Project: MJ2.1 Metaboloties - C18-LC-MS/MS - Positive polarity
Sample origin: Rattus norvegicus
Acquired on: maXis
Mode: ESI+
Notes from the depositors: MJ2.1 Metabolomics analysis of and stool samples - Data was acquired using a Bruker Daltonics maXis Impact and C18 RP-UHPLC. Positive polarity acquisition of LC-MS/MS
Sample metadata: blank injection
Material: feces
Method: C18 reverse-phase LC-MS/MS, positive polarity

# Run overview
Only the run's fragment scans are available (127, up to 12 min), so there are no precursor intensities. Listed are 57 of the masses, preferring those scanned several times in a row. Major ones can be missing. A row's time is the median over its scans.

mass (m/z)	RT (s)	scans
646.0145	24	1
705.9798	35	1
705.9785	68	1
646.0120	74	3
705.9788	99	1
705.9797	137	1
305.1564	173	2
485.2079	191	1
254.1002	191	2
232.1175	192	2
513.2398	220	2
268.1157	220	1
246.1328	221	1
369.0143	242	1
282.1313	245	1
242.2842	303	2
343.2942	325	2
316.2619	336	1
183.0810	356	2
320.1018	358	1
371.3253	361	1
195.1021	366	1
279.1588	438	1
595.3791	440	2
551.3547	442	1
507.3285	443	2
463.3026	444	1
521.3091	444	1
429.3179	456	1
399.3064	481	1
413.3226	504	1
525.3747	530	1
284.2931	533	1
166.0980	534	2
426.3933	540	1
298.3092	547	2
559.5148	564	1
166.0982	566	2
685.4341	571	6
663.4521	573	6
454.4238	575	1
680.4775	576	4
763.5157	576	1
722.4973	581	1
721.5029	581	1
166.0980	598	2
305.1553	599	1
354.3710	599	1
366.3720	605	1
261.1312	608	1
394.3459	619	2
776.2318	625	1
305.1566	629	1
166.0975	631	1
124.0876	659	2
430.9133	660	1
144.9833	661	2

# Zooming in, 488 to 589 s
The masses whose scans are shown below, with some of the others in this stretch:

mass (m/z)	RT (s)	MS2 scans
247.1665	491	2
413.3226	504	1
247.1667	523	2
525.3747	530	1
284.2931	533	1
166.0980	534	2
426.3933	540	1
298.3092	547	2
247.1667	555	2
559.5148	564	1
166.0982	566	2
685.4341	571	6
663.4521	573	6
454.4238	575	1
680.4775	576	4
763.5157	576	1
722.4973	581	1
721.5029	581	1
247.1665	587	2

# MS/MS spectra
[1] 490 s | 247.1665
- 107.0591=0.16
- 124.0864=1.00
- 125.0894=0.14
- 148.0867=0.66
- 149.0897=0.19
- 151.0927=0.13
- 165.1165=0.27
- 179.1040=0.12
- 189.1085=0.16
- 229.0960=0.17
Best ion formula, uncertain: C12H19N6+. A better scan would help confirm this.
Peak assignments: 179.1040 C7H11N6+ (loss of C5H8) | 148.0867 C8H10N3+ (loss of C4H9N3) | 124.0864 C6H10N3+ (loss of C6H9N3)

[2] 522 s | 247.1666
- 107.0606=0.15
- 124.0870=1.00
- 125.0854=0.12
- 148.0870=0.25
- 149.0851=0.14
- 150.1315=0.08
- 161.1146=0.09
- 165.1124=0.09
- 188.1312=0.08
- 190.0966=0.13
Best ion formula, uncertain: C12H19N6+.
Peak assignments: 190.0966 C8H10N6+• | 148.0870 C8H10N3+ (loss of C4H9N3) | 124.0870 C6H10N3+ (loss of C6H9N3) | 107.0606 C6H7N2+ (loss of C6H12N4)

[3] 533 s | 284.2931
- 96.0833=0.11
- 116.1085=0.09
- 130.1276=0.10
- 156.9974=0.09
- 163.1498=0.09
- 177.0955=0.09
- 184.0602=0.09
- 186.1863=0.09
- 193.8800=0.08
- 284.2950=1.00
Best ion formula, uncertain: C18H38NO+. A better scan would help confirm this.

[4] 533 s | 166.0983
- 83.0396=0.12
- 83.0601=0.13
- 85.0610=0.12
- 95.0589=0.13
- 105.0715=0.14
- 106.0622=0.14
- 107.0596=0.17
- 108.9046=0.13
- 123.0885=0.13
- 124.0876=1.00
Best ion formula, uncertain: C8H12N3O+. A better scan would help confirm this.

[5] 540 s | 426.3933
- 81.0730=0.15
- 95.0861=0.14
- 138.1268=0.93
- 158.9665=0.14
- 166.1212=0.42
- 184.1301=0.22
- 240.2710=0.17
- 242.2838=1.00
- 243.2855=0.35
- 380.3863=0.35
Ion formula C26H52NO3+; adduct and structure open.

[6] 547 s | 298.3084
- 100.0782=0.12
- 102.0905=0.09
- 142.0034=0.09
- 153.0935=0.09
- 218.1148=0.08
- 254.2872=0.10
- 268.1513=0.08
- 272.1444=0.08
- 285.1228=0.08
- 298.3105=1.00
Best ion formula, uncertain: C19H40NO+. A better scan would help confirm this.

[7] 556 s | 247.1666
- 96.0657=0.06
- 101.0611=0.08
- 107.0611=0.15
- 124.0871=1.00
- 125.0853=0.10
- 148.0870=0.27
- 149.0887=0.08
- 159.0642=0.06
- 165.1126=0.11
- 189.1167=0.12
Ion formula C12H19N6+; adduct and structure open. A better scan would help confirm this.
Peak assignments: 165.1126 C8H13N4+ (loss of C4H6N2) | 148.0870 C8H10N3+ (loss of C4H9N3) | 124.0871 C6H10N3+ (loss of C6H9N3) | 107.0611 C6H7N2+ (loss of C6H12N4)

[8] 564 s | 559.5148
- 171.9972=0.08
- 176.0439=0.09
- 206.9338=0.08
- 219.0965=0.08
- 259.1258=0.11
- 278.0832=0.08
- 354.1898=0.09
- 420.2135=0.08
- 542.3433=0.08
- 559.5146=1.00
Best ion formula, uncertain: C34H68N2NaO2+. Another ion of the same compound would help confirm this.

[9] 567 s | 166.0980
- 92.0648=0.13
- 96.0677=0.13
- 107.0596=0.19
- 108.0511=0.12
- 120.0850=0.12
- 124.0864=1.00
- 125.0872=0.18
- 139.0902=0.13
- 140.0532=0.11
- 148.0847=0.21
Ion C8H12N3O+, likely [M+H]+ of C8H11N3O; structure open. A better scan would help confirm this.
Peak assignments: 124.0864 C6H10N3+ (loss of C2H2O) | 107.0596 C6H7N2+ (loss of C2H5NO)

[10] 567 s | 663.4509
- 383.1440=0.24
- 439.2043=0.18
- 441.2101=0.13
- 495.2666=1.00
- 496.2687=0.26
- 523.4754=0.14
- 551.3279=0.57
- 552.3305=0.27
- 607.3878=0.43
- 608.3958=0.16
Ion formula C42H64O4P+; adduct and structure open. A better scan would help confirm this.

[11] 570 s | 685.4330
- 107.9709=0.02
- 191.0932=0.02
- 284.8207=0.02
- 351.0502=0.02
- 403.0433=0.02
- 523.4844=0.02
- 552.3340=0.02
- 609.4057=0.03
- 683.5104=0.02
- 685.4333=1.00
Best ion formula, uncertain: C42H63NaO4P+. Another ion of the same compound would help confirm this.

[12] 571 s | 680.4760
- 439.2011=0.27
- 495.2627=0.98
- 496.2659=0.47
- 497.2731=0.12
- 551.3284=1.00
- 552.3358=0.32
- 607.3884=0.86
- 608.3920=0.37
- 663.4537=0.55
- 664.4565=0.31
[M+NH4]+ of C42H63O4P, probably Tris(2,4-di-tert-butylphenyl)phosphate, CC(C)(C)c1ccc(OP(=O)(Oc2ccc(C(C)(C)C)cc2C(C)(C)C)Oc2ccc(C(C)(C)C)cc2C(C)(C)C)c(C(C)(C)C)c1. A better scan would help confirm this.
Possible structures for C42H63O4P [M+NH4]+ (probability): Tris(2,4-di-tert-butylphenyl)phosphate, CC(C)(C)c1ccc(OP(=O)(Oc2ccc(C(C)(C)C)cc2C(C)(C)C)Oc2ccc(C(C)(C)C)cc2C(C)(C)C)c(C(C)(C)C)c1, p=71% | something else, p=29%
Peak assignments: 663.4537 C42H64O4P+ (loss of NH3) | 607.3884 C38H56O4P+ (loss of C4H11N) | 552.3358 C34H49O4P+• | 551.3284 C34H48O4P+ (loss of C8H19N) | 439.2011 C26H32O4P+

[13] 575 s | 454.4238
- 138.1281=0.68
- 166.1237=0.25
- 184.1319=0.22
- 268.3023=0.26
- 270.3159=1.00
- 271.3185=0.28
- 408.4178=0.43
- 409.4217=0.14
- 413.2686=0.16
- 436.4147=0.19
[M+H]+ of C28H55NO3; a weak lead is 10-(octadecylamino)-10-oxodecanoic acid, CCCCCCCCCCCCCCCCCCNC(=O)CCCCCCCCC(=O)O or something close to it. A better scan would help confirm this.
Peak assignments: 436.4147 C28H54NO2+ (loss of H2O) | 270.3159 C18H40N+ (loss of C10H16O3) | 138.1281 C9H16N+

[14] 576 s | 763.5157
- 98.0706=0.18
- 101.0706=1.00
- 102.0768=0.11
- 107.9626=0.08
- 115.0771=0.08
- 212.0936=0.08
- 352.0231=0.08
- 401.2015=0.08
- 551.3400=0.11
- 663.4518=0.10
Fragments with one fitting formula: 101.0706 C4H9N2O+, 98.0706 C4H8N3+. No confident formula. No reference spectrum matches.

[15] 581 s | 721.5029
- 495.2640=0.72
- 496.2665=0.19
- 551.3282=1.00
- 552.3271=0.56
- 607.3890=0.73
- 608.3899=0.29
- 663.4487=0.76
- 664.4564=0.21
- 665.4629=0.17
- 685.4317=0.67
Best ion formula, uncertain: C44H70N2O4P+. Another ion of the same compound would help confirm this.

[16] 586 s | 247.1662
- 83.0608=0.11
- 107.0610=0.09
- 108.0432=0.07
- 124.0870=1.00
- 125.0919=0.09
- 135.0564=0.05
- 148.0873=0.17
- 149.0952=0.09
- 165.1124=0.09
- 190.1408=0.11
Ion formula C12H19N6+; adduct and structure open. A better scan would help confirm this.
Peak assignments: 148.0873 C8H10N3+ (loss of C4H9N3) | 124.0870 C6H10N3+ (loss of C6H9N3) | 107.0610 C6H7N2+ (loss of C6H12N4) | 83.0608 C4H7N2+ (loss of C8H12N4)

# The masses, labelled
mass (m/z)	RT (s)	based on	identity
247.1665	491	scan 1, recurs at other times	tentatively C12H19N6+ (perhaps background, or a peak's tail)
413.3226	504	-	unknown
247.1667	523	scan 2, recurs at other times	tentatively C12H19N6+ (perhaps background, or a peak's tail)
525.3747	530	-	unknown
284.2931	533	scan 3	tentatively C18H38NO+
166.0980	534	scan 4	tentatively C8H12N3O+
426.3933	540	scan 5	probably C26H52NO3+
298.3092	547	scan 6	tentatively C19H40NO+
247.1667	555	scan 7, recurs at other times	probably C12H19N6+ (perhaps background, or a peak's tail)
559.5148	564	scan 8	tentatively C34H68N2NaO2+
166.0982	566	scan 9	probably C8H11N3O [M+H]+
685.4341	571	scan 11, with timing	probably [M+Na]+ of the molecule that gives 680.4775 (likely Tris(2,4-di-tert-butylphenyl)phosphate), usually a lab contaminant
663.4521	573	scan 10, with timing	probably [M+H]+ of the molecule that gives 680.4775 (likely Tris(2,4-di-tert-butylphenyl)phosphate), usually a lab contaminant
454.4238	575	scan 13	tentatively 10-(octadecylamino)-10-oxodecanoic acid or an isomer, C28H55NO3 [M+H]+, usually a lab contaminant
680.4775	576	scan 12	likely Tris(2,4-di-tert-butylphenyl)phosphate, C42H63O4P [M+NH4]+, usually a lab contaminant
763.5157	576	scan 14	unknown
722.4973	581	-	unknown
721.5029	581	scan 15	tentatively C44H70N2O4P+
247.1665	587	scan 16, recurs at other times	probably C12H19N6+ (perhaps background, or a peak's tail)

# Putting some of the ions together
- At 576 s, 3 masses probably come from one molecule, likely Tris(2,4-di-tert-butylphenyl)phosphate (C42H63O4P), usually a lab contaminant: 680.4775 [M+NH4]+, 663.4521 [M+H]+ and 685.4341 [M+Na]+.